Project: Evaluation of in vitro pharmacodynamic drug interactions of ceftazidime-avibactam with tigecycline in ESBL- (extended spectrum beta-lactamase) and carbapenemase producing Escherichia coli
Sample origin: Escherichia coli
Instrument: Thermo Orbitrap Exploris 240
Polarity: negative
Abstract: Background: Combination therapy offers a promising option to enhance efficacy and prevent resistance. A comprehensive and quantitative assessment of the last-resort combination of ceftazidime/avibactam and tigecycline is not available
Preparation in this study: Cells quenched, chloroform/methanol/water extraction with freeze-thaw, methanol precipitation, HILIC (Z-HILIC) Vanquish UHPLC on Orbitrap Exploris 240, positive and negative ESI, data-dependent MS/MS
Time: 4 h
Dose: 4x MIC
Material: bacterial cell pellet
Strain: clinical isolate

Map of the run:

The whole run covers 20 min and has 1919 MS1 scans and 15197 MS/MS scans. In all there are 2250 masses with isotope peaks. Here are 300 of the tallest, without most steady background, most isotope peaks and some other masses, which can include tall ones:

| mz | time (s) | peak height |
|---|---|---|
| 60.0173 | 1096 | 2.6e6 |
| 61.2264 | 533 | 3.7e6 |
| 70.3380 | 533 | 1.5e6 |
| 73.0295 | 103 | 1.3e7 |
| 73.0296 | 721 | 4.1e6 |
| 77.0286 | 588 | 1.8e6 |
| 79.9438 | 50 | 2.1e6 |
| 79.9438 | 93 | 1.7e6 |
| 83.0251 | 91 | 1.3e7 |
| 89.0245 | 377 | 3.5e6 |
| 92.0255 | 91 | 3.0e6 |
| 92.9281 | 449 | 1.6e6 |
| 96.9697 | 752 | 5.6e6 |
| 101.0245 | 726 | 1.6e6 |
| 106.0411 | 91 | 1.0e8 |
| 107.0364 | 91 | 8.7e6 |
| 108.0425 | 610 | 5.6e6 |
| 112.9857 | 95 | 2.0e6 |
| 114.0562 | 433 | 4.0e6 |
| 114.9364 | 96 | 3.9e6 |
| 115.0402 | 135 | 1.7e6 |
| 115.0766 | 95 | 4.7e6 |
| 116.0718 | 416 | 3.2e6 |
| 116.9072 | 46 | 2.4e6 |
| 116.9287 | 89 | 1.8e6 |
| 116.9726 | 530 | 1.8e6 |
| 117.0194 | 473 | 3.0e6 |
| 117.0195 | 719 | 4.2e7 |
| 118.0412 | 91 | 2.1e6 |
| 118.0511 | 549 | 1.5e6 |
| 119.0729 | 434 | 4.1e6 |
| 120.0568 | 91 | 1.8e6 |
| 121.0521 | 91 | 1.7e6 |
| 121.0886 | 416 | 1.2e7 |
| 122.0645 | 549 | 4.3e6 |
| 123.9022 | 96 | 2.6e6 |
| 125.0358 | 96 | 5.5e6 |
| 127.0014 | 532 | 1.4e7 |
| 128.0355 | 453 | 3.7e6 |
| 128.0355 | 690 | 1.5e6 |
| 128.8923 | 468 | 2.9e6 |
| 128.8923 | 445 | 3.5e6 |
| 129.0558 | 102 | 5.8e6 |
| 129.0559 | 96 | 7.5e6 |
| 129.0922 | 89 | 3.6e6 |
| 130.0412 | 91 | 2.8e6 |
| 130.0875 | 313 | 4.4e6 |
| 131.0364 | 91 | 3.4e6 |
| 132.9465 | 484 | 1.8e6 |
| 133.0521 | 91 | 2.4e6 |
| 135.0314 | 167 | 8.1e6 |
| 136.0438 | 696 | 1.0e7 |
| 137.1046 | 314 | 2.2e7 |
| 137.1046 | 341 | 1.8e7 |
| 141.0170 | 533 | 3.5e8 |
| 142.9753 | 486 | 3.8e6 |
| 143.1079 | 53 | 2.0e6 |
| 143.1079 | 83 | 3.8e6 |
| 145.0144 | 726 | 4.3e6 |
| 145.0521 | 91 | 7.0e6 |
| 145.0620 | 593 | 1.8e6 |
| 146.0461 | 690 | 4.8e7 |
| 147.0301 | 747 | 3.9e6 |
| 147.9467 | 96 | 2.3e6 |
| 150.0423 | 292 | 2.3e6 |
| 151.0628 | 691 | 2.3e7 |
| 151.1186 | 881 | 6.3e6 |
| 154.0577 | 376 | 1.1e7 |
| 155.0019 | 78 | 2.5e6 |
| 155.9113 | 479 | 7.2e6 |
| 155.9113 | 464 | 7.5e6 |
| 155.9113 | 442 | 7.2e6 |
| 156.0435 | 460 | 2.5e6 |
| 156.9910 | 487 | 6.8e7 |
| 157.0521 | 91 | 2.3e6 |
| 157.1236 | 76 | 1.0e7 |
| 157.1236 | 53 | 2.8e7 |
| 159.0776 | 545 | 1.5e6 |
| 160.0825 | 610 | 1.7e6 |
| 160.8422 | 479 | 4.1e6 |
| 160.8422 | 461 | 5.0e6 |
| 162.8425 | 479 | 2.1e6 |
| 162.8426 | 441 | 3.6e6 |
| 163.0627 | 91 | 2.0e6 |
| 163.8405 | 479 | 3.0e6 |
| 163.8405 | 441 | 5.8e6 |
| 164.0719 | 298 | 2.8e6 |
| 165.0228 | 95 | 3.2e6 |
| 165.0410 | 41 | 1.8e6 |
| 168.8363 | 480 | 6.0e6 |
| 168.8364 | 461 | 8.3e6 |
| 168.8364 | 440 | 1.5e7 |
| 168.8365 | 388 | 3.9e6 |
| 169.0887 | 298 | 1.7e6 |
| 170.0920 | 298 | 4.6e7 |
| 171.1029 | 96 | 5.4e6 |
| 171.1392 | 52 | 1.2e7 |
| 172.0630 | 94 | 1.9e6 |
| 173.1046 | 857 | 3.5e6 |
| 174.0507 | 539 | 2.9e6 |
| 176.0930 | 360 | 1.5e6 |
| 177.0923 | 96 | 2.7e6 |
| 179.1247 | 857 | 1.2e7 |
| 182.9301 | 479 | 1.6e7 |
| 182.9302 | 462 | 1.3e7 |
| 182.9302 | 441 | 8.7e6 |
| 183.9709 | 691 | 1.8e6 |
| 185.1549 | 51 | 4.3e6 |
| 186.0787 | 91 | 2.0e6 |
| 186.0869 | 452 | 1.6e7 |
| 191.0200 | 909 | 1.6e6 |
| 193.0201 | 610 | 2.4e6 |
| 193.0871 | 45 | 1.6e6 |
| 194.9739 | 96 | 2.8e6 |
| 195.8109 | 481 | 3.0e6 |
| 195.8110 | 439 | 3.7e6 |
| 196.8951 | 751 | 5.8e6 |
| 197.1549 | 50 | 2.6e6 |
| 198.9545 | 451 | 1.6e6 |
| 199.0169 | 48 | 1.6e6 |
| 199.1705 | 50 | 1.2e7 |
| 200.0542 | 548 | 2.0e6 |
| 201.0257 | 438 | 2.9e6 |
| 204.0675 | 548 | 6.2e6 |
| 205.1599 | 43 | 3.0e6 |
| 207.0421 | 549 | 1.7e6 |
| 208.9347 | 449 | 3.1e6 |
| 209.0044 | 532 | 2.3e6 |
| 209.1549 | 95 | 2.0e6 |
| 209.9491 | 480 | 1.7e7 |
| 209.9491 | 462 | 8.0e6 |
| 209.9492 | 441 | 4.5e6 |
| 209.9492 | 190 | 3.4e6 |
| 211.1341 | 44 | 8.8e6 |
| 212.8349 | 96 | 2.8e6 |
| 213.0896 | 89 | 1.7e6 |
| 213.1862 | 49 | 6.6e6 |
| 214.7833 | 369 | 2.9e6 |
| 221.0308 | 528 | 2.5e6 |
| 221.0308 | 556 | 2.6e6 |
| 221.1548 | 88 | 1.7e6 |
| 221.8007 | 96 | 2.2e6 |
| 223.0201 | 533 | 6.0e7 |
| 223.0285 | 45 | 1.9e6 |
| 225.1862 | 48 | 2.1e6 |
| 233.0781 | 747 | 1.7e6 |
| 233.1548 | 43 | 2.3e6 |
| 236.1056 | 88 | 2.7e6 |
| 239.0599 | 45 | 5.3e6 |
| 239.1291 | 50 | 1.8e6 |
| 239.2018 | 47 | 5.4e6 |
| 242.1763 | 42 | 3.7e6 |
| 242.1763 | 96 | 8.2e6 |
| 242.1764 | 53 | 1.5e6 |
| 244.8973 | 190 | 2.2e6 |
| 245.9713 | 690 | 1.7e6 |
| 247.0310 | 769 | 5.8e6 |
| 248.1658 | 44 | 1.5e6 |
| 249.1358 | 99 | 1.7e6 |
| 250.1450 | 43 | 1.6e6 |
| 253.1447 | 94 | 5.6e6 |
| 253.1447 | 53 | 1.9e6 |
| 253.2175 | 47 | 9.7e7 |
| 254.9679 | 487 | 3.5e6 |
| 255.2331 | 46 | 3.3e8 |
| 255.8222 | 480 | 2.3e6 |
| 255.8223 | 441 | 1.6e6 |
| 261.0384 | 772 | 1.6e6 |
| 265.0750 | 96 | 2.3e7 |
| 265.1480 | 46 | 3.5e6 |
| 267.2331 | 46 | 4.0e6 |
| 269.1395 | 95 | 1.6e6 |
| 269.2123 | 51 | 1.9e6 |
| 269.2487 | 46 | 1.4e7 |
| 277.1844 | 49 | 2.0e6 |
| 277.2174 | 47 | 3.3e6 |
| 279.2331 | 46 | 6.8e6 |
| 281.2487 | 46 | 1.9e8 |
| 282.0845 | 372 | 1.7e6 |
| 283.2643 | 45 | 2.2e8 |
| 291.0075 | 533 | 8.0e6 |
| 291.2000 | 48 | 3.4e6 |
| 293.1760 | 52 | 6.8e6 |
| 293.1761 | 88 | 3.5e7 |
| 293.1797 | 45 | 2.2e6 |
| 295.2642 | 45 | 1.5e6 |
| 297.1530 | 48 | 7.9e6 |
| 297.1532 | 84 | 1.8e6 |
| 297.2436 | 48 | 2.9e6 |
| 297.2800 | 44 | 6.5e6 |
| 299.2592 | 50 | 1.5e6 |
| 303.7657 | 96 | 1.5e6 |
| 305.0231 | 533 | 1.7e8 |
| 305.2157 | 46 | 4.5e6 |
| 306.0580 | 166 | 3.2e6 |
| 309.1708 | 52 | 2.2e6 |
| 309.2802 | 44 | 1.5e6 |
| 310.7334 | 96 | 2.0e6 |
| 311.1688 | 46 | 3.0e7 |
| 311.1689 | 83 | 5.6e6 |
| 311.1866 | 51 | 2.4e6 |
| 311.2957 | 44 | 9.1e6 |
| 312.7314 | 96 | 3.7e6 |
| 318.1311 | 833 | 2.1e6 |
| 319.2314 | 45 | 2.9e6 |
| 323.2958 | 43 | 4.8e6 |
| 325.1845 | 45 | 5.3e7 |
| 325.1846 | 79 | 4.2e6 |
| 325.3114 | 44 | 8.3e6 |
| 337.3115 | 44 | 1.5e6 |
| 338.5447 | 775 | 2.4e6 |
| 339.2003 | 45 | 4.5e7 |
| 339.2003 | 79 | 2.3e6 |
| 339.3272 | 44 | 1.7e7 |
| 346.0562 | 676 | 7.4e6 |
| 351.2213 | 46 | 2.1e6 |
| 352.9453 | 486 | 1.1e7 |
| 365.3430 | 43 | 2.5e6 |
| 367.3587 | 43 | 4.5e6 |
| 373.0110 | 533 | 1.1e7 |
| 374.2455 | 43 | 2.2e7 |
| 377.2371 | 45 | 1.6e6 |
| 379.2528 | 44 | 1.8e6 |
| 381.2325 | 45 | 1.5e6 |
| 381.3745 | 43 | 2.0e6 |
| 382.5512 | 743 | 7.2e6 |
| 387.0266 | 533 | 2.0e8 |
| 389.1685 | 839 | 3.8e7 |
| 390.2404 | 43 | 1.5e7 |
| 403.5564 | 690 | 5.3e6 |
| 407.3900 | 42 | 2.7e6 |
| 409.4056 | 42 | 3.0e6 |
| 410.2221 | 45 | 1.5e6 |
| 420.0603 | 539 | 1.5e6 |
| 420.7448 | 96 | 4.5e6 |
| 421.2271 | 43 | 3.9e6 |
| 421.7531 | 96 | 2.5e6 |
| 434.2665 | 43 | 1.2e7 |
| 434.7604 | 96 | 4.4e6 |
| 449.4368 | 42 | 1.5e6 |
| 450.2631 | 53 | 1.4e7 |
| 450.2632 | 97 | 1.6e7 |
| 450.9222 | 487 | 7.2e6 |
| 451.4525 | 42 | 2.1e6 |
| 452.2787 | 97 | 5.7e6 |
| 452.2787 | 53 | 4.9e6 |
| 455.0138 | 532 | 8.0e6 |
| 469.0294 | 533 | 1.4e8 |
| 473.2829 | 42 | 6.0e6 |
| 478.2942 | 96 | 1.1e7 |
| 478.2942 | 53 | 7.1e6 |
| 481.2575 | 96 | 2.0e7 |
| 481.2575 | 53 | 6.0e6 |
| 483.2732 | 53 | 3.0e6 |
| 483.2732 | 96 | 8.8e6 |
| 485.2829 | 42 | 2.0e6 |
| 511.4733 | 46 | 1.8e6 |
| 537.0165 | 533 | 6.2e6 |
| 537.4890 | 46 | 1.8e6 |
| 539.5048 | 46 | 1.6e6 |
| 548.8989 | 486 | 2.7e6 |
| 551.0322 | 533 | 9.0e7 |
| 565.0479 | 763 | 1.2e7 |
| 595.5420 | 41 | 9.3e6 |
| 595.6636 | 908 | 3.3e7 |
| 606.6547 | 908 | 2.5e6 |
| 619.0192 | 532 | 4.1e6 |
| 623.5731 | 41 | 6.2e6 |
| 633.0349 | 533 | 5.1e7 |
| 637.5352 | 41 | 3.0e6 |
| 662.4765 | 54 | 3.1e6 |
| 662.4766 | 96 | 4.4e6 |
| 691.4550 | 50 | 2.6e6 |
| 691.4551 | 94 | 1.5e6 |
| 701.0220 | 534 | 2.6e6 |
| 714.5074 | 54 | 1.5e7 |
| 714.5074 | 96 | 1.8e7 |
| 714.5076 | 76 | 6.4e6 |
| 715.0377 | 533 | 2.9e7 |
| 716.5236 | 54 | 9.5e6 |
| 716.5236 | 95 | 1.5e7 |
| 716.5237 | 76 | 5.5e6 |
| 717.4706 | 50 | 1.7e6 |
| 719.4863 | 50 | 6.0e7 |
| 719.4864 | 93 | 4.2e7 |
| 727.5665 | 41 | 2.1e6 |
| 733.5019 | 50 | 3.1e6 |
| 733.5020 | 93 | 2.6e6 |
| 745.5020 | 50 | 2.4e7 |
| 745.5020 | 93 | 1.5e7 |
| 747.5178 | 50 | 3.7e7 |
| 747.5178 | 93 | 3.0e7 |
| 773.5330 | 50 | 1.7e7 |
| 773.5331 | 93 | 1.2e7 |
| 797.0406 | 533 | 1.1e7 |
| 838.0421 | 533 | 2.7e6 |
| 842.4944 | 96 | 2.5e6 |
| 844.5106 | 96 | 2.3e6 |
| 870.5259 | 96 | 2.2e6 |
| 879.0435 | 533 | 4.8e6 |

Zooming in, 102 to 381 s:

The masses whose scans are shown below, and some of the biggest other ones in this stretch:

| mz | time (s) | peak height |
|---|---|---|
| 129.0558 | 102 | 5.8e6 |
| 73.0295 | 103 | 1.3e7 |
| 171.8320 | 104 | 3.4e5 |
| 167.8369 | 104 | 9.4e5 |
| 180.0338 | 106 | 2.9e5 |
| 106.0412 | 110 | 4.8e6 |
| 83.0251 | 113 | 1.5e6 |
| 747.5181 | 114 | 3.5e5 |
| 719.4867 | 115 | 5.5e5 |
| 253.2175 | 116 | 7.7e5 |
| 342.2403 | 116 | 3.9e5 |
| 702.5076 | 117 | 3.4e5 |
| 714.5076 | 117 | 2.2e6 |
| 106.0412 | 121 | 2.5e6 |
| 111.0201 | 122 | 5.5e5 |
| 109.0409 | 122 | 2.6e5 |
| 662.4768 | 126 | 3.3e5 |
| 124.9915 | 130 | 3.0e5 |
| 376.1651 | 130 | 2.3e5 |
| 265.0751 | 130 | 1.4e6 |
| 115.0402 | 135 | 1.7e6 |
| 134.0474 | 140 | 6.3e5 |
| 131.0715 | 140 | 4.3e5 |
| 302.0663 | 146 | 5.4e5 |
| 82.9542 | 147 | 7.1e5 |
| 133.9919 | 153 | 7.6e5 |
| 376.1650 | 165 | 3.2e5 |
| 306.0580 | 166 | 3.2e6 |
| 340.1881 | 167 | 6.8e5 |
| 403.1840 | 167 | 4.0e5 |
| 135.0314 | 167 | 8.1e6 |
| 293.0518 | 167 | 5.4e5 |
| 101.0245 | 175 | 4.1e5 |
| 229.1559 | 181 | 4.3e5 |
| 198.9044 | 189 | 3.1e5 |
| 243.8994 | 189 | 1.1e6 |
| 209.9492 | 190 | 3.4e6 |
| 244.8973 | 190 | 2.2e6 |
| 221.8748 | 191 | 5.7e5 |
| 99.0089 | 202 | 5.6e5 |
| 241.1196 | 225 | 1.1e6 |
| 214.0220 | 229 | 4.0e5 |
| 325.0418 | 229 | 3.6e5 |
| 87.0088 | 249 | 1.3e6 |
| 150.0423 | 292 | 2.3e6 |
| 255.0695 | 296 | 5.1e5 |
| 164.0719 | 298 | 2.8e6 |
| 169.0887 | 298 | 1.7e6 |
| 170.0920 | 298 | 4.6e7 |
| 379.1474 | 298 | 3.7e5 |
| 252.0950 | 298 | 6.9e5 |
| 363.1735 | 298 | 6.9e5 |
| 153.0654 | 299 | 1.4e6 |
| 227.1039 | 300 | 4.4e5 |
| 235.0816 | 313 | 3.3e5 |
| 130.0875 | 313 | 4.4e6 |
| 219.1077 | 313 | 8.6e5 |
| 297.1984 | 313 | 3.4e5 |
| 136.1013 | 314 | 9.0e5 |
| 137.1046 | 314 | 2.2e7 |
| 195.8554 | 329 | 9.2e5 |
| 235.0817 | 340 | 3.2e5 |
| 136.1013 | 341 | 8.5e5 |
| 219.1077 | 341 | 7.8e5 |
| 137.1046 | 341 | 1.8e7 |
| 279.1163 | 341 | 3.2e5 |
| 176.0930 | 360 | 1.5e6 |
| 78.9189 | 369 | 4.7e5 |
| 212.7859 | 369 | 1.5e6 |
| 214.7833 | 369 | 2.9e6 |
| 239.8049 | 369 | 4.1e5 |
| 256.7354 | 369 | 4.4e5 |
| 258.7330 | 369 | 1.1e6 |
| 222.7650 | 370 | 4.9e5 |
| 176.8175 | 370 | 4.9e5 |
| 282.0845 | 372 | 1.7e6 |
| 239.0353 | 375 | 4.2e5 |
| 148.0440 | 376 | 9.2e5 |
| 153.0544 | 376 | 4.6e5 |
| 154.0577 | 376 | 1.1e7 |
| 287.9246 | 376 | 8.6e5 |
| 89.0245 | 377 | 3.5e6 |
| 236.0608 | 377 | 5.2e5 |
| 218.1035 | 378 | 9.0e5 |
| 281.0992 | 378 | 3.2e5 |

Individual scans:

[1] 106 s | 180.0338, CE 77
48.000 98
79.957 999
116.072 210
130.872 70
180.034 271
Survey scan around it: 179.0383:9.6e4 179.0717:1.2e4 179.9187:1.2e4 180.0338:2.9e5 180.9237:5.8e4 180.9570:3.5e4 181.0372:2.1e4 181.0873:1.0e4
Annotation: C5H10NO4S-; most likely C5H11NO4S as [M-H]-. No structure assigned. Confidence 0.97. Class: Organic sulfonic acids and derivatives.
Candidates for C5H11NO4S [M-H]-, with the chance of each: 48% Acamprosate, CC(=O)NCCCS(=O)(=O)O; 10% 2-(propanoylamino)ethanesulfonic acid, CCC(=O)NCCS(=O)(=O)O; 42% something else
Assigned peaks: 180.034 = C5H10NO4S- (precursor); 116.072 = C5H10NO2- (loss of O2S)

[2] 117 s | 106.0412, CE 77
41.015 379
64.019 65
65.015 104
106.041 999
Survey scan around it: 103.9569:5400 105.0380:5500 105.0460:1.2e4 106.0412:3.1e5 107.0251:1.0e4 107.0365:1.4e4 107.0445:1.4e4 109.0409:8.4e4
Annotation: C5H4N3-; most likely C5H5N3 as [M-H]-. No structure assigned. Confidence 0.90.
Candidates for C5H5N3 [M-H]-, with the chance of each: 11% 5-ethynyl-1H-imidazol-2-amine, C#Cc1cnc(N)[nH]1; 4% CC(CC#N)=NC#N (in silico); 85% something else
Assigned peaks: 106.041 = C5H4N3- (precursor); 65.015 = C3HN2- (loss of C2H3N); 64.019 = C4H2N- (loss of CH2N2)

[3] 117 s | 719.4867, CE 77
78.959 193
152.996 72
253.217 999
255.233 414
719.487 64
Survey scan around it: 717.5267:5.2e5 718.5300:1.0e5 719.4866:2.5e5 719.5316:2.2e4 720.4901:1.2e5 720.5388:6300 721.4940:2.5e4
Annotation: The fragments point to phosphatidylglycerol (or its isomer BMP): PG 16:0_16:1, C38H73O10P, [M-H]-. Chain lengths come from the fragments; sn-positions and double-bond positions are open.
Assigned peaks: 719.487 = C38H72O10P- (precursor); 255.233 = C16H31O2-; 253.217 = C16H29O2-; 152.996 = C3H6O5P-; 78.959 = O3P-

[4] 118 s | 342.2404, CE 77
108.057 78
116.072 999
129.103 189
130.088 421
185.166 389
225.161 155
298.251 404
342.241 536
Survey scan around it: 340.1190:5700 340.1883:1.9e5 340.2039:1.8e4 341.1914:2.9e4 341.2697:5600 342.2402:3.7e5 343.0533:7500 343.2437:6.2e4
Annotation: C17H32N3O4-; most likely C17H33N3O4 as [M-H]-. No structure assigned. Confidence 0.99.
Assigned peaks: 342.241 = C17H32N3O4- (precursor); 298.251 = C16H32N3O2- (loss of CO2); 225.161 = C12H21N2O2-; 185.166 = C10H21N2O-; 130.088 = C6H12NO2-; 129.103 = C6H13N2O-; 116.072 = C5H10NO2-; 108.057 = C5H6N3-

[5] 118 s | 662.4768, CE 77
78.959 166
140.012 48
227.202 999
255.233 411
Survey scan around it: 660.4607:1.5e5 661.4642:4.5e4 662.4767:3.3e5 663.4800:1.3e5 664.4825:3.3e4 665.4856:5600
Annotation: PE 14:0_16:0, C35H70NO8P, [M-H]-; phosphatidylethanolamine by its class-specific fragments.
Assigned peaks: 255.233 = C16H31O2-; 227.202 = C14H27O2-; 140.012 = C2H7NO4P-; 78.959 = O3P-

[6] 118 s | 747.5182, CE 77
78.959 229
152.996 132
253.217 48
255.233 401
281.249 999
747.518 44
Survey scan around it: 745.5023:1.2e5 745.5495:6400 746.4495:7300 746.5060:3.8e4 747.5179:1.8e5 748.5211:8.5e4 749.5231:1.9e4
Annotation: Fragments are those of a phosphatidylglycerol (or its isomer BMP). Mass fits PG 16:0_18:1, C40H77O10P, as [M-H]-.
Assigned peaks: 747.518 = C40H76O10P- (precursor); 281.249 = C18H33O2-; 255.233 = C16H31O2-; 253.217 = C16H29O2-; 152.996 = C3H6O5P-; 78.959 = O3P-

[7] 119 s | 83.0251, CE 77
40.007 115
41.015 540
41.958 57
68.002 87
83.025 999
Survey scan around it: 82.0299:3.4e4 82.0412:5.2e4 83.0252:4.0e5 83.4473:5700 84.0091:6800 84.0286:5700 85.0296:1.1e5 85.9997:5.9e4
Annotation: C3H3N2O-; most likely C3H4N2O as [M-H]-. No structure assigned. Confidence 0.99.
Candidates for C3H4N2O [M-H]-, with the chance of each: 43% N-cyanoacetamide, CC(=O)NC#N; 57% something else
Assigned peaks: 83.025 = C3H3N2O- (precursor); 68.002 = C2N2O-•

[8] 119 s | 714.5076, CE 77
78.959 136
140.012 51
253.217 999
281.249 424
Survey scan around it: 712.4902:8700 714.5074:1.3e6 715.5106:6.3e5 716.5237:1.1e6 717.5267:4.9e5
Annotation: Level 3: PE 16:1_18:1 | C39H74NO8P | [M-H]-.
Assigned peaks: 281.249 = C18H33O2-; 253.217 = C16H29O2-; 140.012 = C2H7NO4P-; 78.959 = O3P-

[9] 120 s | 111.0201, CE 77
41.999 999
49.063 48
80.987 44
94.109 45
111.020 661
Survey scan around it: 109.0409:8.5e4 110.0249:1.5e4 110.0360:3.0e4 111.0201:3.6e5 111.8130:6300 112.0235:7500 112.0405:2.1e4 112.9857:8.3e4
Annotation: Composition C4H3N2O2-; not identified further. Confidence 1.00.
Assigned peaks: 111.020 = C4H3N2O2- (precursor); 41.999 = CNO- (loss of C3H3NO)

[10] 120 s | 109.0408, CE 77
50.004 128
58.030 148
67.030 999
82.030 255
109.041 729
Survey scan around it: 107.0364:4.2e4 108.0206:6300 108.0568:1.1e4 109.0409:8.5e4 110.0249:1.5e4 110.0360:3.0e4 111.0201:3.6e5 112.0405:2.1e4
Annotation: C5H5N2O-; most likely C5H6N2O as [M-H]-. No structure assigned. Confidence 0.99.
Candidates for C5H6N2O [M-H]-, with the chance of each: 36% N-[(Z)-2-cyanoethenyl]acetamide, CC(=O)NC=CC#N; 12% N-(1-cyanoethenyl)acetamide, C=C(C#N)NC(C)=O; 4% 1-Acetylimidazole, CC(=O)n1ccnc1; 48% something else
Assigned peaks: 109.041 = C5H5N2O- (precursor); 82.030 = C4H4NO- (loss of HCN); 67.030 = C3H3N2- (loss of C2H2O); 50.004 = C3N- (loss of C2H5NO)

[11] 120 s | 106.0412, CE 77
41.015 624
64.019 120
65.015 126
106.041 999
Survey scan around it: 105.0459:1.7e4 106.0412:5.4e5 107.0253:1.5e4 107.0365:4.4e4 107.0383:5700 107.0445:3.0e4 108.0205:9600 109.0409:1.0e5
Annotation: C5H4N3-; most likely C5H5N3 as [M-H]-. No structure assigned. Confidence 0.90.
Candidates for C5H5N3 [M-H]-, with the chance of each: 11% 5-ethynyl-1H-imidazol-2-amine, C#Cc1cnc(N)[nH]1; 4% CC(CC#N)=NC#N (in silico); 85% something else
Assigned peaks: 106.041 = C5H4N3- (precursor); 65.015 = C3HN2- (loss of C2H3N); 64.019 = C4H2N- (loss of CH2N2)

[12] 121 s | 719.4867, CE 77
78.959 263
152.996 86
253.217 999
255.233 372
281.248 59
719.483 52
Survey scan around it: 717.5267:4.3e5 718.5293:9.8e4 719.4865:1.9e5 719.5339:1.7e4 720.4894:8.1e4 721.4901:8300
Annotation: [M-H]- of PG 16:0_16:1, C38H73O10P (rule-based lipid annotation).
Assigned peaks: 719.483 = C38H72O10P- (precursor); 281.248 = C18H33O2-; 255.233 = C16H31O2-; 253.217 = C16H29O2-; 152.996 = C3H6O5P-; 78.959 = O3P-

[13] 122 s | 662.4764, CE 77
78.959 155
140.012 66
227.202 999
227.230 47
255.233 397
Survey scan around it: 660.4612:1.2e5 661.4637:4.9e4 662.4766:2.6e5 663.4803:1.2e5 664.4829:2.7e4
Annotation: PE 14:0_16:0, C35H70NO8P, [M-H]-; phosphatidylethanolamine by its class-specific fragments. Branching and the place of the chain on the backbone are not determined.
Assigned peaks: 255.233 = C16H31O2-; 227.202 = C14H27O2-; 140.012 = C2H7NO4P-; 78.959 = O3P-

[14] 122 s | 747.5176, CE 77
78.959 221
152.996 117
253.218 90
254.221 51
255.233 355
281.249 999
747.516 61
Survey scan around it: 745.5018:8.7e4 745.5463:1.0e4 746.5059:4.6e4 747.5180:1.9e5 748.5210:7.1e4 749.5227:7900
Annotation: [M-H]- of PG 16:0_18:1, C40H77O10P (rule-based lipid annotation). Double-bond positions are not determined.
Assigned peaks: 747.516 = C40H76O10P- (precursor); 281.249 = C18H33O2-; 255.233 = C16H31O2-; 253.218 = C16H29O2-; 152.996 = C3H6O5P-; 78.959 = O3P-

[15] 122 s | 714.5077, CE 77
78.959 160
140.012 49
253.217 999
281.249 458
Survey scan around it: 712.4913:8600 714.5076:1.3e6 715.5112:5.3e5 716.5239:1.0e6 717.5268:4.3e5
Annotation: Lipid: PE 16:1_18:1 (C39H74NO8P, [M-H]-). Double-bond positions are not determined.
Assigned peaks: 281.249 = C18H33O2-; 253.217 = C16H29O2-; 140.012 = C2H7NO4P-; 78.959 = O3P-

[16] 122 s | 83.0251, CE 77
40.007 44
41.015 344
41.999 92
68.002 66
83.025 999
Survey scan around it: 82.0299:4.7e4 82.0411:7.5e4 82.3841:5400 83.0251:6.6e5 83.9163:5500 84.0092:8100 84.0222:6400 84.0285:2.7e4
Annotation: C3H3N2O-; most likely C3H4N2O as [M-H]-. No structure assigned. Confidence 0.97.
Candidates for C3H4N2O [M-H]-, with the chance of each: 43% N-cyanoacetamide, CC(=O)NC#N; 57% something else
Assigned peaks: 83.025 = C3H3N2O- (precursor); 68.002 = C2N2O-•; 41.999 = CNO- (loss of C2H3N)

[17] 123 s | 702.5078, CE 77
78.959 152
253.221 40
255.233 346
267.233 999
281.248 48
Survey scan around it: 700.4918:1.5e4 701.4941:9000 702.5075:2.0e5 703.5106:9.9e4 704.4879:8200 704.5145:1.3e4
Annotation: Lipid: PE 16:0_17:1 (C38H74NO8P, [M-H]-). Chain lengths come from the fragments; sn-positions and double-bond positions are open.
Assigned peaks: 267.233 = C17H31O2-; 255.233 = C16H31O2-; 78.959 = O3P-

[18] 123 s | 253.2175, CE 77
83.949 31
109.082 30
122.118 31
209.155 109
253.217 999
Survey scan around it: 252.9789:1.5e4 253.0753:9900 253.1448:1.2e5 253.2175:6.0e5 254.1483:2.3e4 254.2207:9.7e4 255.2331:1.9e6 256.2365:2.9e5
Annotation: Composition C16H29O2-; not identified further. Possibly formed in the source. Confidence 1.00.
Assigned peaks: 253.217 = C16H29O2- (precursor); 209.155 = C13H21O2- (loss of C3H8)

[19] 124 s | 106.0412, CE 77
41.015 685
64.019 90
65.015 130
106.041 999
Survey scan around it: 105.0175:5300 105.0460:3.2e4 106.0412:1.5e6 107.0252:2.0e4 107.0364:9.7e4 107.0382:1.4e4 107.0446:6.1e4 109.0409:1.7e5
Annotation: C5H4N3-; most likely C5H5N3 as [M-H]-. No structure assigned. Confidence 0.90.
Candidates for C5H5N3 [M-H]-, with the chance of each: 11% 5-ethynyl-1H-imidazol-2-amine, C#Cc1cnc(N)[nH]1; 4% CC(CC#N)=NC#N (in silico); 85% something else
Assigned peaks: 106.041 = C5H4N3- (precursor); 65.015 = C3HN2- (loss of C2H3N); 64.019 = C4H2N- (loss of CH2N2)

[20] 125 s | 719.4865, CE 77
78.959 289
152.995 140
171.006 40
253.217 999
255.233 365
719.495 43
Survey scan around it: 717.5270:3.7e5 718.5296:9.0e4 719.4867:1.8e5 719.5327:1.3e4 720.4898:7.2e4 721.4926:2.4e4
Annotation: phosphatidylglycerol (or its isomer BMP); PG 16:0_16:1; C38H73O10P; [M-H]-. Chain lengths come from the fragments; sn-positions and double-bond positions are open.
Assigned peaks: 719.495 = C38H72O10P- (precursor); 255.233 = C16H31O2-; 253.217 = C16H29O2-; 171.006 = C3H8O6P-; 152.995 = C3H6O5P-; 78.959 = O3P-

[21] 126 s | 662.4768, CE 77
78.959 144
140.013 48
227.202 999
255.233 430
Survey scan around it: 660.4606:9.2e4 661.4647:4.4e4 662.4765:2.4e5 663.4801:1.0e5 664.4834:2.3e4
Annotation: PE 14:0_16:0, C35H70NO8P, [M-H]-; phosphatidylethanolamine by its class-specific fragments. Branching and the place of the chain on the backbone are not determined.
Assigned peaks: 255.233 = C16H31O2-; 227.202 = C14H27O2-; 140.013 = C2H7NO4P-; 78.959 = O3P-

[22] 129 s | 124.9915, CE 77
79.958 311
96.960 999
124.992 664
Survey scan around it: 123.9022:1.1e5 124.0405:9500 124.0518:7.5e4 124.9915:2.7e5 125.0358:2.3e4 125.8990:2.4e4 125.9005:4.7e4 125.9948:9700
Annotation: C2H5O4S-; most likely C2H6O4S as [M-H]-. No structure assigned. Confidence 0.93.
Candidates for C2H6O4S [M-H]-, with the chance of each: 48% Isethionic acid, O=S(=O)(O)CCO; 25% Ethyl sulfate, CCOS(=O)(=O)O; 27% something else
Assigned peaks: 124.992 = C2H5O4S- (precursor); 96.960 = HO4S- (loss of C2H4)

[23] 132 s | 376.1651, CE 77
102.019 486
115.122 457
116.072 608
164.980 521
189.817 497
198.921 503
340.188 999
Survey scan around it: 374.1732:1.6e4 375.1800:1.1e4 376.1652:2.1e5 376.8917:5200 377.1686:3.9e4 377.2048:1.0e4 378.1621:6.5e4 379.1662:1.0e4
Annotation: C16H27ClN3O5-; most likely C16H27N3O5 as [M+Cl]-. No structure assigned. This ion alone may not settle the call. Confidence 0.91.
Assigned peaks: 340.188 = C16H26N3O5- (loss of HCl); 116.072 = C5H10NO2-; 102.019 = C3H4NO3-

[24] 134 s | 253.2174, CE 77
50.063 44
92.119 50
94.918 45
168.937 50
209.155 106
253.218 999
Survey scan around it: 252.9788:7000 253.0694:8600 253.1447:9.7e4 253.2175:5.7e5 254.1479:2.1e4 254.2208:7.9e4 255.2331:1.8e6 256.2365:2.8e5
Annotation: Composition C16H29O2-; not identified further. Possibly formed in the source.

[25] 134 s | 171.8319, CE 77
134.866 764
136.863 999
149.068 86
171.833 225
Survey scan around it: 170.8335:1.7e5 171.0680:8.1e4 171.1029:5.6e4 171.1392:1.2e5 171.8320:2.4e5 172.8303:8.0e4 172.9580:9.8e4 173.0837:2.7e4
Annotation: Likely inorganic or metal-containing ion. This scan alone may not settle the call. Confidence 0.78.

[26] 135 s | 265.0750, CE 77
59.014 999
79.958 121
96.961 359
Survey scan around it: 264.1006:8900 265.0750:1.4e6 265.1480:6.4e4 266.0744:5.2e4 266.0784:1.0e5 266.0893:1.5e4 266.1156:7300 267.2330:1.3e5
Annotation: Ion formula probably C10H17O6S-. This scan alone may not settle the call. Confidence 0.85.
Assigned peaks: 96.961 = HO4S-; 59.014 = C2H3O2-

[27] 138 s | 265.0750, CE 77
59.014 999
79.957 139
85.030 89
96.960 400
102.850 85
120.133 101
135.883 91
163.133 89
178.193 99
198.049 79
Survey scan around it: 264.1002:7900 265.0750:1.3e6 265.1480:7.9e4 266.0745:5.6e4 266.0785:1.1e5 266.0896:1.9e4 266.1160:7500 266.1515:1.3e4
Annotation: Ion formula probably C10H17O6S-. This scan alone may not settle the call. Confidence 0.87.
Assigned peaks: 96.960 = HO4S-; 85.030 = C4H5O2-; 59.014 = C2H3O2-

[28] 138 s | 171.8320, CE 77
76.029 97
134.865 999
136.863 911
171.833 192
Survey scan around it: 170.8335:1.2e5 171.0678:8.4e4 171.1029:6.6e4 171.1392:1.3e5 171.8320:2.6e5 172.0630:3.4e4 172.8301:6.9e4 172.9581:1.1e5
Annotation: Likely inorganic or metal-containing ion. This scan alone may not settle the call. Confidence 0.78.

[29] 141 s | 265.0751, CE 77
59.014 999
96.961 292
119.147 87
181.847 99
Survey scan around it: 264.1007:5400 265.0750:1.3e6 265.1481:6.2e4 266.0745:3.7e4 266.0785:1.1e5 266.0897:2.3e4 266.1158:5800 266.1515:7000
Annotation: C10H17O6S-; most likely C10H18O6S as [M-H]-. No structure assigned. Confidence 0.71.
Assigned peaks: 96.961 = HO4S-; 59.014 = C2H3O2-

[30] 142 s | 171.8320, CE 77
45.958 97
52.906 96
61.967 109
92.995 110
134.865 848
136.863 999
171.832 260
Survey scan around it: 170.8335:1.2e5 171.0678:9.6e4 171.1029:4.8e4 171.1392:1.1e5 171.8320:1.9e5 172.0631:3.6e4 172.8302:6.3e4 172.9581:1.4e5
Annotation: Likely inorganic or metal-containing ion. This scan alone may not settle the call. Confidence 0.78.

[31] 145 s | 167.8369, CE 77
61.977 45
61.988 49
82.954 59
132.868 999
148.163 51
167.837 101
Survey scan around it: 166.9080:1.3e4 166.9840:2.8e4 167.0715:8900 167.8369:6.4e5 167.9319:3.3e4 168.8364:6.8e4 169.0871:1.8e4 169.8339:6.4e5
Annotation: Likely inorganic or metal-containing ion. Confidence 0.80.

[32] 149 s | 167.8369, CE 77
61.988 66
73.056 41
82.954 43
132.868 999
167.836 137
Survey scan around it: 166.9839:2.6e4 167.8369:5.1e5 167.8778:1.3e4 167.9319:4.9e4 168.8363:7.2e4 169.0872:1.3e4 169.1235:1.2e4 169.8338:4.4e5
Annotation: Likely inorganic or metal-containing ion. Confidence 0.80.

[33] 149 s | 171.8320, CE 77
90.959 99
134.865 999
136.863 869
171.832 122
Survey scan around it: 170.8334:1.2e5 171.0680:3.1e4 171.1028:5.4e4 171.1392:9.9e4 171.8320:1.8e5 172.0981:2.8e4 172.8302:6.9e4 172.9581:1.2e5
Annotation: Likely inorganic or metal-containing ion. This scan alone may not settle the call. Confidence 0.78.

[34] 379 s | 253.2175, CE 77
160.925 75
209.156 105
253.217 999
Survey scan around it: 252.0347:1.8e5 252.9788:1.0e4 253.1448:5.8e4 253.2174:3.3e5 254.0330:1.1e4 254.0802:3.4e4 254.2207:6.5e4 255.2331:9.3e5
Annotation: C16H29O2-; most likely C16H30O2 as [M-H]-. No structure assigned. This scan alone may not settle the call. Confidence 0.73.
Assigned peaks: 253.217 = C16H29O2- (precursor); 209.156 = C13H21O2- (loss of C3H8)

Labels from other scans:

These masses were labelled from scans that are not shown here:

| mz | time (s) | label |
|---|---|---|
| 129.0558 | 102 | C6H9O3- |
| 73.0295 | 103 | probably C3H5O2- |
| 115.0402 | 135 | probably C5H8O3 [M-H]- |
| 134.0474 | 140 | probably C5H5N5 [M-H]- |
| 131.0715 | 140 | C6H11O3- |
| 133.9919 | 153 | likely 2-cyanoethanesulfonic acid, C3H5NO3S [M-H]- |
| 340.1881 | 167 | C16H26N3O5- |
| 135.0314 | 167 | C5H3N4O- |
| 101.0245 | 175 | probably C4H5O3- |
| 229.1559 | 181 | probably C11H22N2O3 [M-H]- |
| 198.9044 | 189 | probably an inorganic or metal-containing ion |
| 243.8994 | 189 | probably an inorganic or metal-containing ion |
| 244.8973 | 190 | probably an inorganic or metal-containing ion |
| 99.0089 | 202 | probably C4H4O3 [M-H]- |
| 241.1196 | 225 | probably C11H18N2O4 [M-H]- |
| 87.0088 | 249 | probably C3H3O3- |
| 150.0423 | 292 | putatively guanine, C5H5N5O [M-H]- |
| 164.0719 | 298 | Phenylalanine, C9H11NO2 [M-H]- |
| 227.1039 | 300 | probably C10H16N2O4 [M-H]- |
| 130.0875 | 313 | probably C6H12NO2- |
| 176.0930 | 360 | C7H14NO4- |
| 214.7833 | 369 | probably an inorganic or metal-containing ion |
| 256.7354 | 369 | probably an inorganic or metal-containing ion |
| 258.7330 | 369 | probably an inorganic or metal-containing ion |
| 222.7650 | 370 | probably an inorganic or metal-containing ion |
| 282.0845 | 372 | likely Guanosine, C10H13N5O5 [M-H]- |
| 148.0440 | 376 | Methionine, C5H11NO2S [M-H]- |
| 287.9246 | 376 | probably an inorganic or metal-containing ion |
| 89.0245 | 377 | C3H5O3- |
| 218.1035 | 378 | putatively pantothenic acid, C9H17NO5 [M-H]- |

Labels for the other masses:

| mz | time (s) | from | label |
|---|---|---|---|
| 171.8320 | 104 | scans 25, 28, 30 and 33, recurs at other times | probably an inorganic or metal-containing ion (perhaps background, or a peak's tail) |
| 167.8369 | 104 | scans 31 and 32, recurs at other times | probably an inorganic or metal-containing ion (perhaps background, or a peak's tail) |
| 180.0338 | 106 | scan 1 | probably C5H11NO4S [M-H]- |
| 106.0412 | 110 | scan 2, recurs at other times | probably C5H5N3 [M-H]- (perhaps background, or a peak's tail) |
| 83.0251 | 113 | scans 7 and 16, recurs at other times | probably C3H4N2O [M-H]- (perhaps background, or a peak's tail) |
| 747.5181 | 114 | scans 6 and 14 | PG 16:0_18:1 or its isomer BMP, C40H77O10P [M-H]- |
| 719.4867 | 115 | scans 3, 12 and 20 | PG 16:0_16:1 or its isomer BMP, C38H73O10P [M-H]- |
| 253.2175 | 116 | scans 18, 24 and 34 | probably C16H30O2 [M-H]- |
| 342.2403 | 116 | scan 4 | probably C17H33N3O4 [M-H]- |
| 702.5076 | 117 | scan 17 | PE 16:0_17:1, C38H74NO8P [M-H]- |
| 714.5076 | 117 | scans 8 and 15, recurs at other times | PE 16:1_18:1, C39H74NO8P [M-H]- (perhaps background, or a peak's tail) |
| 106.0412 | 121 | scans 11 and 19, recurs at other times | probably C5H5N3 [M-H]- (perhaps background, or a peak's tail) |
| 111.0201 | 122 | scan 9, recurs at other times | C4H3N2O2- (perhaps background, or a peak's tail) |
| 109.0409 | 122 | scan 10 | probably C5H6N2O [M-H]- |
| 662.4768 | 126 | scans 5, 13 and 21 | PE 14:0_16:0, C35H70NO8P [M-H]- |
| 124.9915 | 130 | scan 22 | probably C2H6O4S [M-H]- |
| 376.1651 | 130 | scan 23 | probably C16H27N3O5 [M+Cl]- |
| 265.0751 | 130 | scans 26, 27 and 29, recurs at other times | probably C10H18O6S [M-H]- (perhaps background, or a peak's tail) |
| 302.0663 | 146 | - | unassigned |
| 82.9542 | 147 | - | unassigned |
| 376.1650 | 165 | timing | probably [M+Cl]- of the molecule that gives 340.1881 (C16H27N3O5) |
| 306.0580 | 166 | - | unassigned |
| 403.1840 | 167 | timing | probably [M+NO3]- of the molecule that gives 340.1881 (C16H27N3O5) |
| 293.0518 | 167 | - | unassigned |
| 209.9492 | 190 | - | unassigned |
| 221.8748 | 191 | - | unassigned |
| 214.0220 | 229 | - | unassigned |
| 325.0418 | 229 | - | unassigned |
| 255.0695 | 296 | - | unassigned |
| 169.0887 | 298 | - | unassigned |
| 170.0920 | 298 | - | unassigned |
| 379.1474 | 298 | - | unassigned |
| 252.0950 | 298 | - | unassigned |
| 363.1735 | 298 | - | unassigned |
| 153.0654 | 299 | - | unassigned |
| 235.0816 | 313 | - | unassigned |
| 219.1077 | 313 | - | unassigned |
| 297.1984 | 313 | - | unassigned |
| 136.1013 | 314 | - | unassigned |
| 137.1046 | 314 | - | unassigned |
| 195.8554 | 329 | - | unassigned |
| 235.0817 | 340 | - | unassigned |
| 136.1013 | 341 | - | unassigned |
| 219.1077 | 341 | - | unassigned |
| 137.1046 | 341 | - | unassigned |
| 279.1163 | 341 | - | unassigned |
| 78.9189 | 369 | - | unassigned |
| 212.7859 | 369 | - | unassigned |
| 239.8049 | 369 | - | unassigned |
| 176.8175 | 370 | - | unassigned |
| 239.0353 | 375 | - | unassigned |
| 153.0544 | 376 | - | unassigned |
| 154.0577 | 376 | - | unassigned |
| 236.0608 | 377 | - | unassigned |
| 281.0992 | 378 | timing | probably [M+NO3]- of the molecule that gives 218.1035 (putatively pantothenic acid) |

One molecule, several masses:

- At 167 s, 3 masses probably come from one molecule, C16H27N3O5: 340.1881 [M-H]-, 376.1650 [M+Cl]- and 403.1840 [M+NO3]-.
- At 378 s, 2 masses probably come from one molecule, putatively pantothenic acid (C9H17NO5): 218.1035 [M-H]- and 281.0992 [M+NO3]-.